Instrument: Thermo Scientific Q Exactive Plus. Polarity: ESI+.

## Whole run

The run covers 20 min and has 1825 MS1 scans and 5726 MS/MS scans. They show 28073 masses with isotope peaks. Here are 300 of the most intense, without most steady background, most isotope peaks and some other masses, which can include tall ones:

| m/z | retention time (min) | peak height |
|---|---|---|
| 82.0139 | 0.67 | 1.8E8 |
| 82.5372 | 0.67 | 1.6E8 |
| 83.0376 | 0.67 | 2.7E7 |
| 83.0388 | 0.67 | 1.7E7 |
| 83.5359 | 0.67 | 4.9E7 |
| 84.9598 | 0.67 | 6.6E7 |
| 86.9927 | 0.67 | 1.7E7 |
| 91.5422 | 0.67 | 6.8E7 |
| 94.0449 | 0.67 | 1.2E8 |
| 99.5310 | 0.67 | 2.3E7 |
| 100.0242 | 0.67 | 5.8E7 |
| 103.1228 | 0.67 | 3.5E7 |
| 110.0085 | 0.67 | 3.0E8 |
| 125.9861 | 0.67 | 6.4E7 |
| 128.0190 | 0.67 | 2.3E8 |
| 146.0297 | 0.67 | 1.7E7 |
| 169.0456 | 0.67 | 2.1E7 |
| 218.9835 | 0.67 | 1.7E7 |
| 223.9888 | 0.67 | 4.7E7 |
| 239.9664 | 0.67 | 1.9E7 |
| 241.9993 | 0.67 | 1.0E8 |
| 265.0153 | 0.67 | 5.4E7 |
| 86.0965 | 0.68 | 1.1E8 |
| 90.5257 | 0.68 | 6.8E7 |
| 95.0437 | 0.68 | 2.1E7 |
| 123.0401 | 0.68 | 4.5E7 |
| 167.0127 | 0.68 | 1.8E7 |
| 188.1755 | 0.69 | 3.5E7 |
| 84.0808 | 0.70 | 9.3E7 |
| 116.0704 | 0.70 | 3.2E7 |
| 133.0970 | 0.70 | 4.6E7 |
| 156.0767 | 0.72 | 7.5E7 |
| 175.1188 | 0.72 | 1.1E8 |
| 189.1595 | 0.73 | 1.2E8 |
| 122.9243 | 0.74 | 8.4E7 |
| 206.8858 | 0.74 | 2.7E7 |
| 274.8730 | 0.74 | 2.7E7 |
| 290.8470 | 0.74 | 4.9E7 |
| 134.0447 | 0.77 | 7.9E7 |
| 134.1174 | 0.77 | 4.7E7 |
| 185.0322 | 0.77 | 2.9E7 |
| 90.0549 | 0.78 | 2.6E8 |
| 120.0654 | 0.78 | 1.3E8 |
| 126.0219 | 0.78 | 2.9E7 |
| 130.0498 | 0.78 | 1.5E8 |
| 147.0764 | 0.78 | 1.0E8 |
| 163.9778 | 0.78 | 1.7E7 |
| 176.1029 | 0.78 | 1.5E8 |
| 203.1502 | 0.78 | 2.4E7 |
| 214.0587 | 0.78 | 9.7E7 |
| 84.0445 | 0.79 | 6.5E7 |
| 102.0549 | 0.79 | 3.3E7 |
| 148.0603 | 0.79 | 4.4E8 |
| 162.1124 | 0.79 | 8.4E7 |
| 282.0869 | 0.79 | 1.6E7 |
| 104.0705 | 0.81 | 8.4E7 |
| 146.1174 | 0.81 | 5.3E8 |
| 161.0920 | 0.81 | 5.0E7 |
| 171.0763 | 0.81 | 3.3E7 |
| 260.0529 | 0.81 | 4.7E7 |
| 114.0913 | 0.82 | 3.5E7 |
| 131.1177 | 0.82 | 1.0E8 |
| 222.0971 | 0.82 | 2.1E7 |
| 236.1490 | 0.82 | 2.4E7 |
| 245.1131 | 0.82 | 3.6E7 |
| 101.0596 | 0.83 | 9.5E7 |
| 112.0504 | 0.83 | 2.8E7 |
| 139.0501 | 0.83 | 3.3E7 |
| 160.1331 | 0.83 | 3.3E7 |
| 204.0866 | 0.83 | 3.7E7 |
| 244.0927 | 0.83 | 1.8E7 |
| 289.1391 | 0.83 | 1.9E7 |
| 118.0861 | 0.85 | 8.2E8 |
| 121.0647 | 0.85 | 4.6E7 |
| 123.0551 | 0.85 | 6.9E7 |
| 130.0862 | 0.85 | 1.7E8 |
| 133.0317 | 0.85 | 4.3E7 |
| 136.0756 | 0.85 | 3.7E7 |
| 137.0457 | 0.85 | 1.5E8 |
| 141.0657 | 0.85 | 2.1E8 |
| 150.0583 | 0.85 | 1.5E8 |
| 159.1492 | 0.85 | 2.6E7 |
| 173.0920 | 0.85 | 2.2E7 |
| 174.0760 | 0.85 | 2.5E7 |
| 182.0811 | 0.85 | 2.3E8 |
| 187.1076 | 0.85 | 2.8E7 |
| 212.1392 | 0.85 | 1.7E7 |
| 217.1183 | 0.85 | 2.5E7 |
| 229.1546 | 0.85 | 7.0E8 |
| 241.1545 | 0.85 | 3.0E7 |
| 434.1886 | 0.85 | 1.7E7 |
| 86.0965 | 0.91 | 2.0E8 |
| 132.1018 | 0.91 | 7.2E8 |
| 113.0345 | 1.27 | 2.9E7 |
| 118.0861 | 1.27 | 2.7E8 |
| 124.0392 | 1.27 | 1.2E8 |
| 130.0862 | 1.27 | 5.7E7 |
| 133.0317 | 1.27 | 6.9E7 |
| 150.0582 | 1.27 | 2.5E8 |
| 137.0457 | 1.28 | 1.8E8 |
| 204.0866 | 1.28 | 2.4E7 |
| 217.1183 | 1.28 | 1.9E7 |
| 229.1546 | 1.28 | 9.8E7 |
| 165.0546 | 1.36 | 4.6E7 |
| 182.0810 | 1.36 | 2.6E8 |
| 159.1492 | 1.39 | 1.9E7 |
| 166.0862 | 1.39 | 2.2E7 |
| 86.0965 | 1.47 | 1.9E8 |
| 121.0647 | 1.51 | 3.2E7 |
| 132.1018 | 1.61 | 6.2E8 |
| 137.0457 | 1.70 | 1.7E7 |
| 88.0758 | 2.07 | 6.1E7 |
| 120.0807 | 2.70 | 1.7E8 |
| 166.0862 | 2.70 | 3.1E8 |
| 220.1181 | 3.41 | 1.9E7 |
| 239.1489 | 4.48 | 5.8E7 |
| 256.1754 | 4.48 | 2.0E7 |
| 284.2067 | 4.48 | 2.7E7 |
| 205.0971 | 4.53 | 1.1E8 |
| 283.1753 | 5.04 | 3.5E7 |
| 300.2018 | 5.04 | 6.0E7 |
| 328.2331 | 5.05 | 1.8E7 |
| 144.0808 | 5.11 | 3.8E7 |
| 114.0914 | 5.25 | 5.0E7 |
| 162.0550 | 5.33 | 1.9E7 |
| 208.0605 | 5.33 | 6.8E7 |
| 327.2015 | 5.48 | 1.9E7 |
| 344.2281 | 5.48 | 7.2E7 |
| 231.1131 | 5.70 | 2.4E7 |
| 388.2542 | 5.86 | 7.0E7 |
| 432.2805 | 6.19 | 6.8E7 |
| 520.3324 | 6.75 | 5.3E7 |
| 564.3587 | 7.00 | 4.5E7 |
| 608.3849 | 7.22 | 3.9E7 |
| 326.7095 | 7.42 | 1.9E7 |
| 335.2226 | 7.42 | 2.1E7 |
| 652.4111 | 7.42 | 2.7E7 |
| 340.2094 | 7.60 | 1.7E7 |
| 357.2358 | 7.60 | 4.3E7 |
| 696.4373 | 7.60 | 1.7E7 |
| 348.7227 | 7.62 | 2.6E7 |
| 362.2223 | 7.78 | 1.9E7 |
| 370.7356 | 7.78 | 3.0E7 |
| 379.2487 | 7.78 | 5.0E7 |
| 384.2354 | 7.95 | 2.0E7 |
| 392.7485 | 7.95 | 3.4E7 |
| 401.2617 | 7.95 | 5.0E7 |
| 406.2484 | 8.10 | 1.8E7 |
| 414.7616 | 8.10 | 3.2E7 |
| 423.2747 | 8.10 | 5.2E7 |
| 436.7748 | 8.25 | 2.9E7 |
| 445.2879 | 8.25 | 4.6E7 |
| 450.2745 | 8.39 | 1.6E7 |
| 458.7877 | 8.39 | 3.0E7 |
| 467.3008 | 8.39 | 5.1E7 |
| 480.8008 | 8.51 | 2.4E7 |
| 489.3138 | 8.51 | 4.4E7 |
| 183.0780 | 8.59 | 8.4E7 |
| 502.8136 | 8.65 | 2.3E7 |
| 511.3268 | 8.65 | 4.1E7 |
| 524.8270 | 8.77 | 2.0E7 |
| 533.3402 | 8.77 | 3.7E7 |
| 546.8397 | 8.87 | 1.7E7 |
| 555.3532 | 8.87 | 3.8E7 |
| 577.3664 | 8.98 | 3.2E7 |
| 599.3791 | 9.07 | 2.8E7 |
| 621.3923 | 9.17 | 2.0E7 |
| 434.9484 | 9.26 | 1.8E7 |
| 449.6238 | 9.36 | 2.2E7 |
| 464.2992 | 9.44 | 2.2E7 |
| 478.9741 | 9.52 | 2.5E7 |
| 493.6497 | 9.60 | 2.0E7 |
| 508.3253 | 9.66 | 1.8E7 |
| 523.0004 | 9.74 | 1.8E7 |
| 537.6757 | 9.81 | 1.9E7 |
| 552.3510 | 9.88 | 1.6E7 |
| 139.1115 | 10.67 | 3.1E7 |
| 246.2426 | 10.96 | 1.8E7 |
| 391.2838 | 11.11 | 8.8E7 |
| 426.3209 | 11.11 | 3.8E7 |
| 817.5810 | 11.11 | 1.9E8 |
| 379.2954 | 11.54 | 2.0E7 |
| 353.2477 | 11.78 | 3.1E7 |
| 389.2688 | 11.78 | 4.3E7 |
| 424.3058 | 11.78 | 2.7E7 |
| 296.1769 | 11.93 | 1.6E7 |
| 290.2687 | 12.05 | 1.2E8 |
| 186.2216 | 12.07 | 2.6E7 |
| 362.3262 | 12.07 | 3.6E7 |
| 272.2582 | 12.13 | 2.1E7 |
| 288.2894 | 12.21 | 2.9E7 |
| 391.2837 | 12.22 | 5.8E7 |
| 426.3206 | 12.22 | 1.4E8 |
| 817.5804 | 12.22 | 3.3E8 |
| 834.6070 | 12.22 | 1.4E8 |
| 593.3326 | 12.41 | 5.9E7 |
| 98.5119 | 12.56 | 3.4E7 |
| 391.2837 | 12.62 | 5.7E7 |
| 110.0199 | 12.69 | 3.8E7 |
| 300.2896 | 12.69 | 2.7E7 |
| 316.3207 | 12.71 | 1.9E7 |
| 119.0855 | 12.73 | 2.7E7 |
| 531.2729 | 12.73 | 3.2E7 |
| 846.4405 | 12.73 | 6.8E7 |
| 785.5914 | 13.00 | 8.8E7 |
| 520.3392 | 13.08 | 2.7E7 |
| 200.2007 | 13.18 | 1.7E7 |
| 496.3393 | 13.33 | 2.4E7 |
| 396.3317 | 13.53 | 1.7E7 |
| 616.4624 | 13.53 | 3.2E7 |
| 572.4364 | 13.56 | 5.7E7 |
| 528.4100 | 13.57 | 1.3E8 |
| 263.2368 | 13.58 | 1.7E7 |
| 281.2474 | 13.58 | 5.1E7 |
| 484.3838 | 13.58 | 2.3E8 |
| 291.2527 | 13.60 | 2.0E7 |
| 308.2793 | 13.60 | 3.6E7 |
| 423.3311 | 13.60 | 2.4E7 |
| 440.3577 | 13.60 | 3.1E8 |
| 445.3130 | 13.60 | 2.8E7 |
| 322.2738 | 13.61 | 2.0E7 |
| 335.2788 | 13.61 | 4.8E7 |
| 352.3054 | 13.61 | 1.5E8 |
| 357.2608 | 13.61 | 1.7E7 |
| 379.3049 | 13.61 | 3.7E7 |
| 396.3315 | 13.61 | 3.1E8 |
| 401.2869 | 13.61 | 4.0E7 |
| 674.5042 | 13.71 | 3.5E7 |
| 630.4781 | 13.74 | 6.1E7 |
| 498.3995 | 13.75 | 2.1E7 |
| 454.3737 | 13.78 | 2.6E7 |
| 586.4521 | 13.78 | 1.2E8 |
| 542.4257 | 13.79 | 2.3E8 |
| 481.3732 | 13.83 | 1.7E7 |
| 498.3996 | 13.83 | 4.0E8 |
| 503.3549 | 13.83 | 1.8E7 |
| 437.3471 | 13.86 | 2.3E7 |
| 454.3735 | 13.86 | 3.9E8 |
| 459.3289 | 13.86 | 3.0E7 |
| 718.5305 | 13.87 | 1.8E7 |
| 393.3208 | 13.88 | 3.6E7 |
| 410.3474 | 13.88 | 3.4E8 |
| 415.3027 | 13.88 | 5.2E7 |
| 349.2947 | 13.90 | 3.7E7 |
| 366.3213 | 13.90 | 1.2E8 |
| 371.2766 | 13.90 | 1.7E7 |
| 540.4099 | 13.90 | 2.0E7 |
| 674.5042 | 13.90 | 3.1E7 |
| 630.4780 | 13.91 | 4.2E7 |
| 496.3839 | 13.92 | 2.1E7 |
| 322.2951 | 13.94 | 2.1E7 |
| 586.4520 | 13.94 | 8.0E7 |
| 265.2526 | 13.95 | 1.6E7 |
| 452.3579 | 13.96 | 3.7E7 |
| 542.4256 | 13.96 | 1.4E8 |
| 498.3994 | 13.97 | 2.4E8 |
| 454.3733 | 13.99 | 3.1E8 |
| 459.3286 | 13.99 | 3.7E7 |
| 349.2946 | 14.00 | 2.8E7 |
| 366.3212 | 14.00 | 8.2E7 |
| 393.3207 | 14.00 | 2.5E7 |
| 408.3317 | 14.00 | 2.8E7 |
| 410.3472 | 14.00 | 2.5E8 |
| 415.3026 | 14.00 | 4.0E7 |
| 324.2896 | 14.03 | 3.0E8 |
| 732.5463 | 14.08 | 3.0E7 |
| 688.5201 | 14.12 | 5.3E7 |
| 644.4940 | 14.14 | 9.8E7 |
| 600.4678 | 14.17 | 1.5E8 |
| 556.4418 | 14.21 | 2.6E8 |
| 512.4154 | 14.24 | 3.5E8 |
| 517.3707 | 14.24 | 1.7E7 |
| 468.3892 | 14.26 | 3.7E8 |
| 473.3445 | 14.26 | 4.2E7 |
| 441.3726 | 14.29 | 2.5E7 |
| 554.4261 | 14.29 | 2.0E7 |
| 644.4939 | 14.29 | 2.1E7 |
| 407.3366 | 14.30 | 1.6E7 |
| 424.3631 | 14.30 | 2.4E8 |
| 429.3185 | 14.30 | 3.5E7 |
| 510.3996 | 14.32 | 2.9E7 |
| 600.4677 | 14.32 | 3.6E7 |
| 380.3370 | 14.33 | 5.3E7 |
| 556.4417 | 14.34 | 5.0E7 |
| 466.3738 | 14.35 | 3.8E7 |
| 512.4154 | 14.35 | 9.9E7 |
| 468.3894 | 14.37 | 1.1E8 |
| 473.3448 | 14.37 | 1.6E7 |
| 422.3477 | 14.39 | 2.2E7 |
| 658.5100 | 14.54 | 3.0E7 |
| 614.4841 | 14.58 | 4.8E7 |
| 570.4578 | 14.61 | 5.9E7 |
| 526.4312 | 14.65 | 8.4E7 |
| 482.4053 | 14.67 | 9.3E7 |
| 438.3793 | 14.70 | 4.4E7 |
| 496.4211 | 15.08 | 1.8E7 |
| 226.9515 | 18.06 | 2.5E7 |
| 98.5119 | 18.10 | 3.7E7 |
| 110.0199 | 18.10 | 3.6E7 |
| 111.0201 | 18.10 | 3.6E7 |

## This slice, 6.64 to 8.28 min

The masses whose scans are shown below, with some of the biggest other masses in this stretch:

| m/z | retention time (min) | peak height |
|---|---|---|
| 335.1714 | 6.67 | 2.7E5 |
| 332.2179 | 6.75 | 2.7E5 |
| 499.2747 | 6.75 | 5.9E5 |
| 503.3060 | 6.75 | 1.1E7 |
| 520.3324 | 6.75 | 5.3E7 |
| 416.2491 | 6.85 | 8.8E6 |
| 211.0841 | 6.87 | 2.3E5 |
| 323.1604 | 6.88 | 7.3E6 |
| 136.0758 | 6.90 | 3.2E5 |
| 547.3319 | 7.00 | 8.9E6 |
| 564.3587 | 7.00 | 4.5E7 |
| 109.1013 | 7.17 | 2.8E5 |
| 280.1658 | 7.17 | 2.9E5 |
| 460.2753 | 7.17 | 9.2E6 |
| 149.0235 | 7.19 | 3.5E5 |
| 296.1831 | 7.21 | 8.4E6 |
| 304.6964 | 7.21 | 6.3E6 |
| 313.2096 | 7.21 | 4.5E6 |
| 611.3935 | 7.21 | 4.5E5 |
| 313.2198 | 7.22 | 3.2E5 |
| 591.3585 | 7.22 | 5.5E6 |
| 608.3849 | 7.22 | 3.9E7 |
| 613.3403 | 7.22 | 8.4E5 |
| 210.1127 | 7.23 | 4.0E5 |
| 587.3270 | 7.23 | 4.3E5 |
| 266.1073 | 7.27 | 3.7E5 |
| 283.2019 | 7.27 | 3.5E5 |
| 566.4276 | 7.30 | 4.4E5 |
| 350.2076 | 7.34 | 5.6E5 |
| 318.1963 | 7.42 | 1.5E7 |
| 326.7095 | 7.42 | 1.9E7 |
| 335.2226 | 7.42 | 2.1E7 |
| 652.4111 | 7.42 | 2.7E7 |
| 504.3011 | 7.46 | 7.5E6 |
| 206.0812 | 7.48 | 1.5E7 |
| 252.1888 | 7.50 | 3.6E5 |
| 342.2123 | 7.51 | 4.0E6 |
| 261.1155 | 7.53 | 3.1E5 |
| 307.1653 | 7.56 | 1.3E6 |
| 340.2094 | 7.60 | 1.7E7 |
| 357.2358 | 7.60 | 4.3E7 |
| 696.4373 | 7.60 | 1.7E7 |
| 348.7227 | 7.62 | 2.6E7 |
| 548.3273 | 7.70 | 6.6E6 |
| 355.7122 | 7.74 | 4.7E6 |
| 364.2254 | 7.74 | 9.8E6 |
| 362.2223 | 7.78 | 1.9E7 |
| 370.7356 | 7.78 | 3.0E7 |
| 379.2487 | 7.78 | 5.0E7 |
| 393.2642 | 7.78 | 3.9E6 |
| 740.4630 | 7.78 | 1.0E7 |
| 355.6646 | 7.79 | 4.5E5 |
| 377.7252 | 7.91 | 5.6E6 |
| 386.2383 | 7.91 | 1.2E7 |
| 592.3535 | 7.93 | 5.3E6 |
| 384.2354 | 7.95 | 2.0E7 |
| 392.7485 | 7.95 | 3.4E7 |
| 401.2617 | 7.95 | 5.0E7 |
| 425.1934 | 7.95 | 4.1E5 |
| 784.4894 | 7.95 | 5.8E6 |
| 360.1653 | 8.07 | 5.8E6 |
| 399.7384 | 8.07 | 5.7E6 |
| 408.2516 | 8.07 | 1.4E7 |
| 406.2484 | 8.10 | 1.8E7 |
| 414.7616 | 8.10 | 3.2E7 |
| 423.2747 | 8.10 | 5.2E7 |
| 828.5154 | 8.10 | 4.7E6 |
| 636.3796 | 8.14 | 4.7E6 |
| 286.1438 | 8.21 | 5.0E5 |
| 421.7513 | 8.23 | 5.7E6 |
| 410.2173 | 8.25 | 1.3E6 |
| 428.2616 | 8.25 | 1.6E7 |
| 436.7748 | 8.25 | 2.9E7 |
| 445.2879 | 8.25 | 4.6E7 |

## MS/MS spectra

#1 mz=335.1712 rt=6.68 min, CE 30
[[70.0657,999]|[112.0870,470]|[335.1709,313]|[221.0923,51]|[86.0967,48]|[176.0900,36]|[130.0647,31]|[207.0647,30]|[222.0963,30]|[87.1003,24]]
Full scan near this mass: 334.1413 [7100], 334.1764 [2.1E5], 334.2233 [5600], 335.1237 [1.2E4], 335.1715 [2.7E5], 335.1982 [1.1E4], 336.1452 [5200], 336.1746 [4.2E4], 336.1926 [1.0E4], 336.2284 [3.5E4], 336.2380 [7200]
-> Ion formula probably C16H23N4O4+. (p = 0.66).
Peak formulas, by exact mass: 335.1709 C16H23N4O4+ precursor; 221.0923 C11H13N2O3+; 112.0870 C5H10N3+; 86.0967 C5H12N+; 70.0657 C4H8N+

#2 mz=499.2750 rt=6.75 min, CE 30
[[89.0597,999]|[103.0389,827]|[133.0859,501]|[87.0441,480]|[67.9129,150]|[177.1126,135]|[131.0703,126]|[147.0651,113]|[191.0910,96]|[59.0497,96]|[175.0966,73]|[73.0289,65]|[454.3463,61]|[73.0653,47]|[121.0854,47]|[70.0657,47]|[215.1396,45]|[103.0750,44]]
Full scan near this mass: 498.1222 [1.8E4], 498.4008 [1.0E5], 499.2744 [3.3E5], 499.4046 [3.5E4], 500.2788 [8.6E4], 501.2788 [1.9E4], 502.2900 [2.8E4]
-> Likely formula C22H42O12 ([M+H]+, ion C22H43O12+). (p = 0.83).
Chance of each structure for C22H42O12 [M+H]+: 15% O=C1COCCOCCOCCOCCOCCOCCOCCOCCOCCOCCO1 (in silico); 7% CC(C)(C)OC(=O)COCCOCCOCCOCCOCCOCCOCCOCC(=O)O; 78% not listed
Peak formulas, by exact mass: 191.0910 C8H15O5+; 177.1126 C8H17O4+; 175.0966 C8H15O4+; 147.0651 C6H11O4+; 131.0703 C6H11O3+; 121.0854 C5H13O3+; 103.0750 C5H11O2+; 103.0389 C4H7O3+; 89.0597 C4H9O2+; 87.0441 C4H7O2+; 73.0653 C4H9O+; 73.0289 C3H5O2+; 59.0497 C3H7O+

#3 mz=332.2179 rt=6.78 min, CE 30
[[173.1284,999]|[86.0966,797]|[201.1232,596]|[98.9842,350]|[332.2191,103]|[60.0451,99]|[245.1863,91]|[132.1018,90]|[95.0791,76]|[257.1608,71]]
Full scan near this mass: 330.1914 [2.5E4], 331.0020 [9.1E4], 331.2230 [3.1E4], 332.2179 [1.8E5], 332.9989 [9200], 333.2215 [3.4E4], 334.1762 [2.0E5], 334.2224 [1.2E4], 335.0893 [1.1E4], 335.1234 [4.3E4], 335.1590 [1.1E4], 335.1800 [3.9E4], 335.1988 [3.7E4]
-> Likely formula C15H29N3O5 ([M+H]+, ion C15H30N3O5+). (p = 0.96). Likely class: Carboxylic acids and derivatives.
Chance of each structure for C15H29N3O5 [M+H]+: 16% Ser-Ile-Ile, CCC(C)C(NC(=O)C(NC(=O)C(N)CO)C(C)CC)C(=O)O; 10% Ser-Ile-Leu, CCC(C)C(NC(=O)C(N)CO)C(=O)NC(CC(C)C)C(=O)O; 4% Ser-Leu-Leu, CC(C)CC(NC(=O)C(CC(C)C)NC(=O)C(N)CO)C(=O)O; 4% Ser-Leu-Ile, CCC(C)C(NC(=O)C(CC(C)C)NC(=O)C(N)CO)C(=O)O; 66% not listed
Peak formulas, by exact mass: 332.2191 C15H30N3O5+ precursor; 245.1863 C12H25N2O3+ (loss of C3H5NO2); 201.1232 C9H17N2O3+; 173.1284 C8H17N2O2+; 132.1018 C6H14NO2+; 86.0966 C5H12N+; 60.0451 C2H6NO+

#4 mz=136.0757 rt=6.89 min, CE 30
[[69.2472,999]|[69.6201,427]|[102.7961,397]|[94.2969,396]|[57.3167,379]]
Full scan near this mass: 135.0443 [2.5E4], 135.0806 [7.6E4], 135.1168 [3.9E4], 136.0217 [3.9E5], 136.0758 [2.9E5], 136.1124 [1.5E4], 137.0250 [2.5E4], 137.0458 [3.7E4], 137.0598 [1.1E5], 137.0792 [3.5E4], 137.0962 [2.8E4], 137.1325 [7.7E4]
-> The ion is C8H10NO+. May be an in-source fragment. Much of the strong signal is not assigned to this ion. The spectrum may be mixed.

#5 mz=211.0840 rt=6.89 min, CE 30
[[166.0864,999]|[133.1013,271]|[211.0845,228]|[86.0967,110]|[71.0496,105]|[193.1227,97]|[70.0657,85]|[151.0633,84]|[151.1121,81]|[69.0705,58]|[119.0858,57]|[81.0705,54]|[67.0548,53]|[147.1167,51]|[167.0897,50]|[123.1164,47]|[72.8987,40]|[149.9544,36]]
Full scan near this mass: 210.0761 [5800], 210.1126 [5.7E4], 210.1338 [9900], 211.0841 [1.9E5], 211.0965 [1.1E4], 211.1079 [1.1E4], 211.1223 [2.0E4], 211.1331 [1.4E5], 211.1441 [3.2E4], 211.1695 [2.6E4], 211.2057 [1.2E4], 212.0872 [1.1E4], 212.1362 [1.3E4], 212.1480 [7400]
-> By mass alone: 119.0858 C9H11+, 86.0967 C5H12N+, 81.0705 C6H9+, 71.0496 C4H7O+, 70.0657 C4H8N+, 69.0705 C5H9+, 67.0548 C5H7+. Ranked ion formulas (unconfirmed): C6H16N2O4P+, score 0.18. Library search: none. The spectrum may be mixed.

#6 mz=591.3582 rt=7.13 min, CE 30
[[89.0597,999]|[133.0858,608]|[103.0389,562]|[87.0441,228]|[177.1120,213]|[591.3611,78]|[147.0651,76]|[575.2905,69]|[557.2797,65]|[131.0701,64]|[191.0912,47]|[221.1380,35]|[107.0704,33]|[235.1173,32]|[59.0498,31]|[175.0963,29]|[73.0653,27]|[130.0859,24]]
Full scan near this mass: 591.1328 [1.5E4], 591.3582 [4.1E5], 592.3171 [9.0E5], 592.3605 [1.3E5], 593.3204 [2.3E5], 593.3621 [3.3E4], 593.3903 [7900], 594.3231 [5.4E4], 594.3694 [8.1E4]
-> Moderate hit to HO-PEG13-OH, OCCOCCOCCOCCOCCOCCOCCOCCOCCOCCOCCOCCOCCO; C26H54O14 as [M+H]+. The formula is firmer than the structure.
Peak formulas, by exact mass: 591.3611 C26H55O14+ precursor; 221.1380 C10H21O5+; 177.1120 C8H17O4+; 175.0963 C8H15O4+; 131.0701 C6H11O3+; 89.0597 C4H9O2+; 87.0441 C4H7O2+

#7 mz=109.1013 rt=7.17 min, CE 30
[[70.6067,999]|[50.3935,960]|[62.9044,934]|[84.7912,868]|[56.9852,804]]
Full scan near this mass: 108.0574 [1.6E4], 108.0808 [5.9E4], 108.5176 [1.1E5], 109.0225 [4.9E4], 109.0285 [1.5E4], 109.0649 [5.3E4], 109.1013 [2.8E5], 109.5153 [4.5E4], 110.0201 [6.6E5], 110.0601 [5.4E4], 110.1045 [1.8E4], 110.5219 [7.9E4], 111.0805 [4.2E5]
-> Ion formula probably C8H13+. May be an in-source fragment. Much of the strong signal is not assigned to this ion. The spectrum may be mixed.

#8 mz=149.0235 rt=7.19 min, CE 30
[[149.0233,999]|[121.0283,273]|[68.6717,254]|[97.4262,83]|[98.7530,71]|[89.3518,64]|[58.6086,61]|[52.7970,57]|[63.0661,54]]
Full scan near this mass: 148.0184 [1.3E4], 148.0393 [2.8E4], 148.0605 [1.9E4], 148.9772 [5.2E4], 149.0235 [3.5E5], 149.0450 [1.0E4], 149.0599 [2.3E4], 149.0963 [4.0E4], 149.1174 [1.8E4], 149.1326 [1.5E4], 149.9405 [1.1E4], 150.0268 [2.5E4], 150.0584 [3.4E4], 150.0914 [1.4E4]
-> The ion is C8H5O3+. This scan alone may not settle the call.

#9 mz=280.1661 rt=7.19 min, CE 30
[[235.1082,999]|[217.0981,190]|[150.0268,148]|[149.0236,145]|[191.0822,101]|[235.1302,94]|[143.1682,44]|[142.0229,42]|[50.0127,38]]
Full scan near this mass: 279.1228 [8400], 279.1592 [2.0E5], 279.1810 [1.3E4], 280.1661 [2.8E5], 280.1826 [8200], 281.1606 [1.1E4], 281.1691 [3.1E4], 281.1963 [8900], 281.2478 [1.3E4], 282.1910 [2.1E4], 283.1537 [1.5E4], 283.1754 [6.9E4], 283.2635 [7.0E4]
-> Ion formula probably C14H22N3O3+. This scan alone may not settle the call. (p = 0.84).
Peak formulas, by exact mass: 235.1082 C12H15N2O3+ (loss of C2H7N); 217.0981 C12H13N2O2+; 191.0822 C10H11N2O2+ (loss of C4H11NO); 149.0236 C8H5O3+

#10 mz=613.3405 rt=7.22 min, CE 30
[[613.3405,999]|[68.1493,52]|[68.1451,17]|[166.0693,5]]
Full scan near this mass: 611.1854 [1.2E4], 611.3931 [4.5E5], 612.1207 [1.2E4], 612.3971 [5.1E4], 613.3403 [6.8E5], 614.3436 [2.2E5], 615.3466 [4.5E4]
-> Elutes with scan 6, and together they fit one molecule, C26H54O14, as [M+H]+ there and [M+Na]+ here. So this ion is probably C26H54NaO14+.

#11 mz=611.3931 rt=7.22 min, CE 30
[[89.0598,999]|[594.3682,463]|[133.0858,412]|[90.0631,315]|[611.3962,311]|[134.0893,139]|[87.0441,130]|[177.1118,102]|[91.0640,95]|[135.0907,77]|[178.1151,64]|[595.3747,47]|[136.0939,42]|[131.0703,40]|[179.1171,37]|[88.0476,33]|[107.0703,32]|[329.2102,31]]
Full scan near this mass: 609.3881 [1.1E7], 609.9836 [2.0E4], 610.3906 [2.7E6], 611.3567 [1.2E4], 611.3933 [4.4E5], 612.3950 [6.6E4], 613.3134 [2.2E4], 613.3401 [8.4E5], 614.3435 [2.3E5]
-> Losses from the precursor: NH3 to 594.3682. By mass alone: 89.0598 C4H9O2+, 87.0441 C4H7O2+. Possible markers: 89.0598 (polyethylene glycol unit). No confident formula. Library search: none.

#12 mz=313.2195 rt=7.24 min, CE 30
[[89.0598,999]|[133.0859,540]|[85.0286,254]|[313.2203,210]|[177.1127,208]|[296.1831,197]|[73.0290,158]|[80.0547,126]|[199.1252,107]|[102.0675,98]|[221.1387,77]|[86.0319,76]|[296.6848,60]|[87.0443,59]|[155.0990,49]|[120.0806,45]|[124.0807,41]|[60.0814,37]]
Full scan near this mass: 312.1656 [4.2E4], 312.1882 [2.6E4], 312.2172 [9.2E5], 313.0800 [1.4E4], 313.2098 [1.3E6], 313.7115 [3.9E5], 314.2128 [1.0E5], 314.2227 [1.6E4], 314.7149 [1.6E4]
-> Ion formula probably C17H30NO4+. What was isolated is the M+1 isotope of that ion. (p = 0.89) The spectrum may be mixed.

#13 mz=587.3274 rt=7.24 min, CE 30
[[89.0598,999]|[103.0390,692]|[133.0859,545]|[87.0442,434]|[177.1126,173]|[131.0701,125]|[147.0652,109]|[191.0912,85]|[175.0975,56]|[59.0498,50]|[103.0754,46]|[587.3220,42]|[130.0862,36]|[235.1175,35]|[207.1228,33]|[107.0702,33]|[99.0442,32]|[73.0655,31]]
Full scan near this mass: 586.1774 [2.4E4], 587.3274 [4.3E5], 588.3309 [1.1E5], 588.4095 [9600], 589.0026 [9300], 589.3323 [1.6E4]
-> Ion formula probably C26H51O14+. (p = 0.89).
Peak formulas, by exact mass: 587.3220 C26H51O14+ precursor; 191.0912 C8H15O5+; 177.1126 C8H17O4+; 175.0975 C8H15O4+; 147.0652 C6H11O4+; 131.0701 C6H11O3+; 103.0754 C5H11O2+; 103.0390 C4H7O3+; 89.0598 C4H9O2+; 87.0442 C4H7O2+; 59.0498 C3H7O+

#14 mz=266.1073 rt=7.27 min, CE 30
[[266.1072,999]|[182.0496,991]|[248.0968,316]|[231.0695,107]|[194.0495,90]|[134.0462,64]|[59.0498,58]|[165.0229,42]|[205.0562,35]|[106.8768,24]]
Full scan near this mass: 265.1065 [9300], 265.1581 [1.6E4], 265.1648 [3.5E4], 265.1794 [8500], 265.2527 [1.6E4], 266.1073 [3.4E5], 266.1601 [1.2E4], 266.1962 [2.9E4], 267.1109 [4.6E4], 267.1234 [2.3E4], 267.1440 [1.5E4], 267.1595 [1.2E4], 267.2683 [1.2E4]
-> Likely CSc1nc(NCC=C(C)CO)c2[nH]cnc2n1 (C11H15N5OS, [M+H]+). (p = 0.80). Likely class: Imidazopyrimidines.
Chance of each structure for C11H15N5OS [M+H]+: 80% CSc1nc(NCC=C(C)CO)c2[nH]cnc2n1; 20% not listed
Peak formulas, by exact mass: 266.1072 C11H16N5OS+ precursor; 248.0968 C11H14N5S+ (loss of H2O); 231.0695 C11H11N4S+ (loss of H2O + NH3); 194.0495 C7H8N5S+ (*CNc1nc(SC)nc2nc[nH]c12); 182.0496 C6H8N5S+ (*Nc1nc(SC)nc2nc[nH]c12); 165.0229 C6H5N4S+ (*c1nc(SC)nc2nc[nH]c12); 134.0462 C5H4N5+; 59.0498 C3H7O+

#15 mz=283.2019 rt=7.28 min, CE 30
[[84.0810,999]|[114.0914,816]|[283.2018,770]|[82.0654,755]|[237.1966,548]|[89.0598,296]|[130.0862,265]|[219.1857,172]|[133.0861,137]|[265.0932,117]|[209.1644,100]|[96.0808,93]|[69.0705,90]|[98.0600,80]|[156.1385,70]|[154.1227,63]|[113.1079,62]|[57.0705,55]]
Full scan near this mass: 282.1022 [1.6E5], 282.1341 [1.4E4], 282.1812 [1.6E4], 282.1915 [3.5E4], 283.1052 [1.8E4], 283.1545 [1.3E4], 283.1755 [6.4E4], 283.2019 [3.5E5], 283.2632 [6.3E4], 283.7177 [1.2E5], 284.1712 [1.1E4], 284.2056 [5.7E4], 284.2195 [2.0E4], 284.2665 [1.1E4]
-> The ion is C15H27N2O3+. (p = 0.94). Likely class: Carboxylic acids and derivatives. This scan alone may not settle the call.
Peak formulas, by exact mass: 283.2018 C15H27N2O3+ precursor; 237.1966 C14H25N2O+ (loss of CH2O2); 219.1857 C14H23N2+ (loss of CH2O2 + H2O); 209.1644 C12H21N2O+ (loss of C3H6O2); 156.1385 C9H18NO+; 154.1227 C9H16NO+; 130.0862 C6H12NO2+; 114.0914 C6H12NO+; 113.1079 C6H13N2+; 98.0600 C5H8NO+; 96.0808 C6H10N+; 84.0810 C5H10N+; 82.0654 C5H8N+; 69.0705 C5H9+; 57.0705 C4H9+

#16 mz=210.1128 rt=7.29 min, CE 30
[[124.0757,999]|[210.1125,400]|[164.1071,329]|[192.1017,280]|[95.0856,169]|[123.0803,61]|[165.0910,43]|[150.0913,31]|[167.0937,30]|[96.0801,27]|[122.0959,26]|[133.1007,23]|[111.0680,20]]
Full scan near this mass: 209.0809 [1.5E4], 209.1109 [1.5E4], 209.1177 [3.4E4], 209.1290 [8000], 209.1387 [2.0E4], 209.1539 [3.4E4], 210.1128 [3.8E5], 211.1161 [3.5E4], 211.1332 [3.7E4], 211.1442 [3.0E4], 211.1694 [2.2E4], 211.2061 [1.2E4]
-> Likely formula C11H15NO3 ([M+H]+, ion C11H16NO3+). (p = 0.78).
Peak formulas, by exact mass: 210.1125 C11H16NO3+ precursor; 192.1017 C11H14NO2+ (loss of H2O); 165.0910 C10H13O2+ (loss of CH3NO); 164.1071 C10H14NO+ (loss of CH2O2); 124.0757 C7H10NO+ (loss of C4H6O2); 123.0803 C8H11O+ (loss of C3H5NO2); 95.0856 C7H11+

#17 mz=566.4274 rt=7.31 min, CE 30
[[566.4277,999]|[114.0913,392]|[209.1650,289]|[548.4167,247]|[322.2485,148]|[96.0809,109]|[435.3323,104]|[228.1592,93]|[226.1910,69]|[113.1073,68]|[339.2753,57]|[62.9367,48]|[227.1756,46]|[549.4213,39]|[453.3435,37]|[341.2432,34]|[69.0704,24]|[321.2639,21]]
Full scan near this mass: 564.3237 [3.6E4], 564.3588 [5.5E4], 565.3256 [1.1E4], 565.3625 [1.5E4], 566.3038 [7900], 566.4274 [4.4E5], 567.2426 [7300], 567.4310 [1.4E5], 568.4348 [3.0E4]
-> Tentatively O=C1CCCCCNC(=O)CCCCCNC(=O)CCCCCNC(=O)CCCCCNC(=O)CCCCCN1 (C30H55N5O5, [M+H]+). (p = 0.58).
Chance of each structure for C30H55N5O5 [M+H]+: 58% O=C1CCCCCNC(=O)CCCCCNC(=O)CCCCCNC(=O)CCCCCNC(=O)CCCCCN1; 42% not listed
Peak formulas, by exact mass: 566.4277 C30H56N5O5+ precursor; 548.4167 C30H54N5O4+ (loss of H2O); 453.3435 C24H45N4O4+; 435.3323 C24H43N4O3+; 341.2432 C18H33N2O4+; 339.2753 C18H35N4O2+; 322.2485 C18H32N3O2+; 228.1592 C12H22NO3+; 227.1756 C12H23N2O2+; 226.1910 C12H24N3O+; 209.1650 C12H21N2O+; 114.0913 C6H12NO+; 113.1073 C6H13N2+; 96.0809 C6H10N+; 69.0704 C5H9+

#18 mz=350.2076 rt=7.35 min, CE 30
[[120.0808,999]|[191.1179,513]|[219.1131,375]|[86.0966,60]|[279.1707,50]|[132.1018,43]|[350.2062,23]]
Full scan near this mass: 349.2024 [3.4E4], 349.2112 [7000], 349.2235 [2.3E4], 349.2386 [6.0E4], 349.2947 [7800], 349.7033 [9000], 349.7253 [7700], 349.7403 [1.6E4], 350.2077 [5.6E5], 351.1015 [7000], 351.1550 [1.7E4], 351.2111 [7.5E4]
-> Likely formula C18H27N3O4 ([M+H]+, ion C18H28N3O4+). (p = 0.97).
Chance of each structure for C18H27N3O4 [M+H]+: 16% Ala-Phe-Leu, CC(C)CC(NC(=O)C(Cc1ccccc1)NC(=O)C(C)N)C(=O)O; 12% Ala-Phe-Ile, CCC(C)C(NC(=O)C(Cc1ccccc1)NC(=O)C(C)N)C(=O)O; 72% not listed
Peak formulas, by exact mass: 350.2062 C18H28N3O4+ precursor; 279.1707 C15H23N2O3+ (loss of C3H5NO); 219.1131 C12H15N2O2+; 191.1179 C11H15N2O+; 132.1018 C6H14NO2+; 120.0808 C8H10N+; 86.0966 C5H12N+

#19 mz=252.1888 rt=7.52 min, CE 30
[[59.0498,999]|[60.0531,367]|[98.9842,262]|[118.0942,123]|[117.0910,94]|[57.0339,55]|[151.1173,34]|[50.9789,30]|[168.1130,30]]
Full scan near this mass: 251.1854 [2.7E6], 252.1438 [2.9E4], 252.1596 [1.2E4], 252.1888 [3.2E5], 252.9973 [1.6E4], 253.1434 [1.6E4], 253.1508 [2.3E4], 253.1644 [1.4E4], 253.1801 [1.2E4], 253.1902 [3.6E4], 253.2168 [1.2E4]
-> Likely formula C12H26O5 ([M+H]+, ion C12H27O5+). (p = 0.93) Likely class: Organooxygen compounds. What was isolated is the M+1 isotope of that ion.

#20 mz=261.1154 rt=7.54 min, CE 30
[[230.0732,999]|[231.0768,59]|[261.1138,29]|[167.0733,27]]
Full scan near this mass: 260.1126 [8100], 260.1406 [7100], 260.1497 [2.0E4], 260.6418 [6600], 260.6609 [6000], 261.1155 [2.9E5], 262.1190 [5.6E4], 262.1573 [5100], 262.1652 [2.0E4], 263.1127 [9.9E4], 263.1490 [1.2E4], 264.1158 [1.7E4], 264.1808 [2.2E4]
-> Likely 3-(4-chlorophenyl)-N-methyl-3-pyridin-2-ylpropan-1-amine, CNCCC(c1ccc(Cl)cc1)c1ccccn1 (C15H17ClN2, [M+H]+). (p = 0.73).
Chance of each structure for C15H17ClN2 [M+H]+: 73% 3-(4-chlorophenyl)-N-methyl-3-pyridin-2-ylpropan-1-amine, CNCCC(c1ccc(Cl)cc1)c1ccccn1; 27% not listed
Peak formulas, by exact mass: 261.1138 C15H18ClN2+ precursor; 230.0732 C14H13ClN+ (loss of CH5N)

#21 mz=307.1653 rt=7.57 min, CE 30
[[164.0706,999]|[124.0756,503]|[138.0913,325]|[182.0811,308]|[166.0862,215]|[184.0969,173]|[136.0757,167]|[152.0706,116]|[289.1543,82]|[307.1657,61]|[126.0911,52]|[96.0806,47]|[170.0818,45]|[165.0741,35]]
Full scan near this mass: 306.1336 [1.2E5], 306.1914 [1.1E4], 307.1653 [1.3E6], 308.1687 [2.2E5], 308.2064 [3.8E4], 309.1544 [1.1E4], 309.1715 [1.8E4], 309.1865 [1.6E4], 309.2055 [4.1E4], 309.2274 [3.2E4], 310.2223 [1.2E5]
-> The ion is C16H23N2O4+. This scan alone may not settle the call. (p = 0.97).
Peak formulas, by exact mass: 307.1657 C16H23N2O4+ precursor; 289.1543 C16H21N2O3+ (loss of H2O); 184.0969 C9H14NO3+; 182.0811 C9H12NO3+; 170.0818 C8H12NO3+; 166.0862 C9H12NO2+; 164.0706 C9H10NO2+; 152.0706 C8H10NO2+; 138.0913 C8H12NO+; 136.0757 C8H10NO+; 126.0911 C7H12NO+; 124.0756 C7H10NO+; 96.0806 C6H10N+

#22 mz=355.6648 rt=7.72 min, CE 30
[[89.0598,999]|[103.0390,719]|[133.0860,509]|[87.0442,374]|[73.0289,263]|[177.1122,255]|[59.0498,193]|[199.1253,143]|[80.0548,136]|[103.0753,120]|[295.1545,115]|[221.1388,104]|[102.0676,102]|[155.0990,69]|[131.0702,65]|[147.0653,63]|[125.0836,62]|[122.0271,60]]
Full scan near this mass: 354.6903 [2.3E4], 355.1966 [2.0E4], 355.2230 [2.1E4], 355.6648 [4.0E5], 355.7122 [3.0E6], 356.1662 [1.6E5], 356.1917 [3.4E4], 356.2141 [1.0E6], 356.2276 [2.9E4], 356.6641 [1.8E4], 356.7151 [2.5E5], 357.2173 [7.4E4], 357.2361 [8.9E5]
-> By mass alone: 147.0653 C6H11O4+, 131.0702 C6H11O3+, 103.0753 C5H11O2+, 103.0390 C4H7O3+, 89.0598 C4H9O2+, 87.0442 C4H7O2+, 73.0289 C3H5O2+, 59.0498 C3H7O+. Possible markers: 89.0598 (polyethylene glycol unit). No confident formula. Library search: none. The spectrum may be mixed.

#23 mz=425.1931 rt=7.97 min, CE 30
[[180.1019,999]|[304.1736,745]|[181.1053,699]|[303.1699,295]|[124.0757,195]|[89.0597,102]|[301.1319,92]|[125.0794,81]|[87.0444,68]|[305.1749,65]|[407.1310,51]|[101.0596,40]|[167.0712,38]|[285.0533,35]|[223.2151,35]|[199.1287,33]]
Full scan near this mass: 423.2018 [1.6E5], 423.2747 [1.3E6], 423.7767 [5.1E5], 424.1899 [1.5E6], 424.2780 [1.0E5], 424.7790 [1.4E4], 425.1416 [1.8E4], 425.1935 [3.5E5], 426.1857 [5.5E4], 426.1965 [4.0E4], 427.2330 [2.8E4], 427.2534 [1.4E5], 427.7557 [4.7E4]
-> By mass alone: 124.0757 C7H10NO+, 89.0597 C4H9O2+, 87.0444 C4H7O2+. No confident formula. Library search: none.

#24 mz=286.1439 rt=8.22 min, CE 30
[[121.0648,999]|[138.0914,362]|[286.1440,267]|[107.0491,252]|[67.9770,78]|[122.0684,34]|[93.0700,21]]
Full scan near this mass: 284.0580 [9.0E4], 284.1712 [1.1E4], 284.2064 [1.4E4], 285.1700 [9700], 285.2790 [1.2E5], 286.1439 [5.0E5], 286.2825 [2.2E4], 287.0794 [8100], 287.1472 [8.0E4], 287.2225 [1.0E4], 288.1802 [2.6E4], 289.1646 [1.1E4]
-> Likely 3-(4-hydroxyphenyl)-N-[2-(4-hydroxyphenyl)ethyl]propanamide, O=C(CCc1ccc(O)cc1)NCCc1ccc(O)cc1 (C17H19NO3, [M+H]+). (p = 0.72). Likely class: Phenols.
Chance of each structure for C17H19NO3 [M+H]+: 72% 3-(4-hydroxyphenyl)-N-[2-(4-hydroxyphenyl)ethyl]propanamide, O=C(CCc1ccc(O)cc1)NCCc1ccc(O)cc1; 28% not listed
Peak formulas, by exact mass: 286.1440 C17H20NO3+ precursor; 138.0914 C8H12NO+ (*NCCc1ccc(O)cc1); 121.0648 C8H9O+ (*CCc1ccc(O)cc1); 107.0491 C7H7O+ hydroxybenzyl

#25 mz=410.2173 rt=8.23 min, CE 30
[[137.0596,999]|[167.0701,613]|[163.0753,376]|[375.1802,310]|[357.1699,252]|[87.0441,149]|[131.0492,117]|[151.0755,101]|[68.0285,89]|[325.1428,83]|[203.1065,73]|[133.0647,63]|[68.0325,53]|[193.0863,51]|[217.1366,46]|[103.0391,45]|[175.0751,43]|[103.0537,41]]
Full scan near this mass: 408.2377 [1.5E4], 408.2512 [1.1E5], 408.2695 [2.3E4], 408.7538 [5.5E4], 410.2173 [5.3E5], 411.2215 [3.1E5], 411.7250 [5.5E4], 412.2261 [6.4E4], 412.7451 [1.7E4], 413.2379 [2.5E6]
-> Losses from the precursor: H2O + NH3 to 375.1802. By mass alone: 87.0441 C4H7O2+. No confident formula. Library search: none.

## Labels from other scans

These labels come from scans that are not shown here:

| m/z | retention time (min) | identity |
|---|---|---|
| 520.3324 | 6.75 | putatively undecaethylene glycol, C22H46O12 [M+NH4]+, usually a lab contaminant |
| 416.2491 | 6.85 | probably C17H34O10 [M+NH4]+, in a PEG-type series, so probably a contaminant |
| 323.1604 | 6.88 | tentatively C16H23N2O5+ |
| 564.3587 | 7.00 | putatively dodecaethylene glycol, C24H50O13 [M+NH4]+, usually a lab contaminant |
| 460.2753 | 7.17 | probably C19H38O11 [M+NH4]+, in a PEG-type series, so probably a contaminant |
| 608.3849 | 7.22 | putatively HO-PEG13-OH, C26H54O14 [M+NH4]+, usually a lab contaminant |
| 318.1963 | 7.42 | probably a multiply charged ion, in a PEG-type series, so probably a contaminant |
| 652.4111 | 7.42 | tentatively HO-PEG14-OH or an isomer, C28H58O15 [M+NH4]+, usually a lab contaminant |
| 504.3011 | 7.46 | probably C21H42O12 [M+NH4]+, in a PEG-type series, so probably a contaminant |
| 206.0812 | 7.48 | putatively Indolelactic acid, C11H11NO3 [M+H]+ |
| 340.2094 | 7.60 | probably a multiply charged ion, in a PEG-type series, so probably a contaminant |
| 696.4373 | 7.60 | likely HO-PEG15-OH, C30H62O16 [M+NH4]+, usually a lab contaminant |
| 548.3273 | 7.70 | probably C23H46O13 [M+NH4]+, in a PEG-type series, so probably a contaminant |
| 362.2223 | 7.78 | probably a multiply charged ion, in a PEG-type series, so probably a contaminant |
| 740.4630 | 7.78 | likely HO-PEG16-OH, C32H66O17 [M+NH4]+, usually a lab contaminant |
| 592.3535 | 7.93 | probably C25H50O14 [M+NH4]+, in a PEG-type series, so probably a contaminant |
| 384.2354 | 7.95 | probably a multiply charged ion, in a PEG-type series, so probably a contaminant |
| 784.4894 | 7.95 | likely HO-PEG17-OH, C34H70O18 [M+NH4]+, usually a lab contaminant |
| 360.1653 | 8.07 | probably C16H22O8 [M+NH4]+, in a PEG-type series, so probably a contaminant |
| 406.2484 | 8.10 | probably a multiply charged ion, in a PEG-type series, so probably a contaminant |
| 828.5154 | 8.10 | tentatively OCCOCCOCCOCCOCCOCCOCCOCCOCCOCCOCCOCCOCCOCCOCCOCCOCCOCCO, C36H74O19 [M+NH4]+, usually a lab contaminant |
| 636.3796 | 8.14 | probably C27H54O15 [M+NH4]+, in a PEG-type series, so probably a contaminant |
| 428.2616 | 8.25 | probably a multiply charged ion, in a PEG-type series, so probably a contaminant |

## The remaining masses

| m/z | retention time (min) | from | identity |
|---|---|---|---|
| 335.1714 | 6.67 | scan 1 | tentatively C16H23N4O4+ |
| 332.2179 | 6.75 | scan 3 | probably C15H29N3O5 [M+H]+ |
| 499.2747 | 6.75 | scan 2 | probably C22H42O12 [M+H]+ |
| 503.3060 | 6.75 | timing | probably [M+H]+ of the molecule that gives 520.3324 (putatively undecaethylene glycol), usually a lab contaminant |
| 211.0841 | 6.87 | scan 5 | no label |
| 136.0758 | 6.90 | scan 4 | probably C8H10NO+ (the spectrum may be mixed) |
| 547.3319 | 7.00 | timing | probably [M+H]+ of the molecule that gives 564.3587 (putatively dodecaethylene glycol), usually a lab contaminant |
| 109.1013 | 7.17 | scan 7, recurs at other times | tentatively C8H13+ (the spectrum may be mixed) (perhaps background, or a peak's tail) |
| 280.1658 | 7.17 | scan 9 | tentatively C14H22N3O3+ |
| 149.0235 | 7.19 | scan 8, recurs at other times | probably C8H5O3+ (perhaps background, or a peak's tail) |
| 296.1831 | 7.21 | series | probably a PEG-type polymer or detergent, one of a series with steps of C2H4O |
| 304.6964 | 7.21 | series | probably a PEG-type polymer or detergent, one of a series with steps of C2H4O |
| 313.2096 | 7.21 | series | probably a PEG-type polymer or detergent, one of a series with steps of C2H4O |
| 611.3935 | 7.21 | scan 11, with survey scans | probably an isotope peak of 608.3849 |
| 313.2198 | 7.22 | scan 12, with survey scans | probably an isotope peak of 312.2170 |
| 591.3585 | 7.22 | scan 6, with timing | probably [M+H]+ of the molecule that gives 608.3849 (putatively HO-PEG13-OH), usually a lab contaminant |
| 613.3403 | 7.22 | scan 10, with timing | probably [M+Na]+ of the molecule that gives 608.3849 (putatively HO-PEG13-OH), usually a lab contaminant |
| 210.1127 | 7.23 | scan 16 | probably C11H15NO3 [M+H]+ |
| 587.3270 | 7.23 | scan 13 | tentatively C26H51O14+ |
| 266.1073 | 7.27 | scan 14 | likely CSc1nc(NCC=C(C)CO)c2[nH]cnc2n1, C11H15N5OS [M+H]+ |
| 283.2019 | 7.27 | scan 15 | probably C15H27N2O3+ |
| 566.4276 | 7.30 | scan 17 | tentatively O=C1CCCCCNC(=O)CCCCCNC(=O)CCCCCNC(=O)CCCCCNC(=O)CCCCCN1, C30H55N5O5 [M+H]+, usually a lab contaminant |
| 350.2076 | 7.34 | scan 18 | probably C18H27N3O4 [M+H]+ |
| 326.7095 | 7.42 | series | probably a PEG-type polymer or detergent, one of a series with steps of C2H4O |
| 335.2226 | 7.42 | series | probably a PEG-type polymer or detergent, one of a series with steps of C2H4O |
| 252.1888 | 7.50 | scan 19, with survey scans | probably an isotope peak of 251.1854 |
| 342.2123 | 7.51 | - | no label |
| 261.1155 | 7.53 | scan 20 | likely 3-(4-chlorophenyl)-N-methyl-3-pyridin-2-ylpropan-1-amine, C15H17ClN2 [M+H]+ |
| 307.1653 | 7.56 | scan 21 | probably C16H23N2O4+ |
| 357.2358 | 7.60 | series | probably a PEG-type polymer or detergent, one of a series with steps of C2H4O |
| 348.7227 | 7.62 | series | probably a PEG-type polymer or detergent, one of a series with steps of C2H4O |
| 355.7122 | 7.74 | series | probably a PEG-type polymer or detergent, one of a series with steps of C2H4O |
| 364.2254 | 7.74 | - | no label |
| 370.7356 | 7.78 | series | probably a PEG-type polymer or detergent, one of a series with steps of C2H4O |
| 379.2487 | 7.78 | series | probably a PEG-type polymer or detergent, one of a series with steps of C2H4O |
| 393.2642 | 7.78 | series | probably a PEG-type polymer or detergent, one of a series with steps of C2H4O |
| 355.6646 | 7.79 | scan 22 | no label |
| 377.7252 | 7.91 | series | probably a PEG-type polymer or detergent, one of a series with steps of C2H4O |
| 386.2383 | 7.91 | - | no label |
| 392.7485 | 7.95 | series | probably a PEG-type polymer or detergent, one of a series with steps of C2H4O |
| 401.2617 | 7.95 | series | probably a PEG-type polymer or detergent, one of a series with steps of C2H4O |
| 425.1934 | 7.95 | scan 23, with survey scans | probably an isotope peak of 424.1898 |
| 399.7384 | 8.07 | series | probably a PEG-type polymer or detergent, one of a series with steps of C2H4O |
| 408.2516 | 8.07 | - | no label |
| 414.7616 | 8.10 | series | probably a PEG-type polymer or detergent, one of a series with steps of C2H4O |
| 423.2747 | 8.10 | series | probably a PEG-type polymer or detergent, one of a series with steps of C2H4O |
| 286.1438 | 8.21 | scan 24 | likely 3-(4-hydroxyphenyl)-N-[2-(4-hydroxyphenyl)ethyl]propanamide, C17H19NO3 [M+H]+ |
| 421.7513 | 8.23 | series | probably a PEG-type polymer or detergent, one of a series with steps of C2H4O |
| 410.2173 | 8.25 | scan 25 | no label |
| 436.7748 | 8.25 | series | probably a PEG-type polymer or detergent, one of a series with steps of C2H4O |
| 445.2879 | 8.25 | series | probably a PEG-type polymer or detergent, one of a series with steps of C2H4O |

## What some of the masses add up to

- At 6.75 min, 2 masses probably come from one molecule, putatively undecaethylene glycol (C22H46O12), usually a lab contaminant: 520.3324 [M+NH4]+ and 503.3060 [M+H]+.
- At 7.00 min, 2 masses probably come from one molecule, putatively dodecaethylene glycol (C24H50O13), usually a lab contaminant: 564.3587 [M+NH4]+ and 547.3319 [M+H]+.
- At 7.22 min, 3 masses probably come from one molecule, putatively HO-PEG13-OH (C26H54O14), usually a lab contaminant: 608.3849 [M+NH4]+, 591.3585 [M+H]+ and 613.3403 [M+Na]+.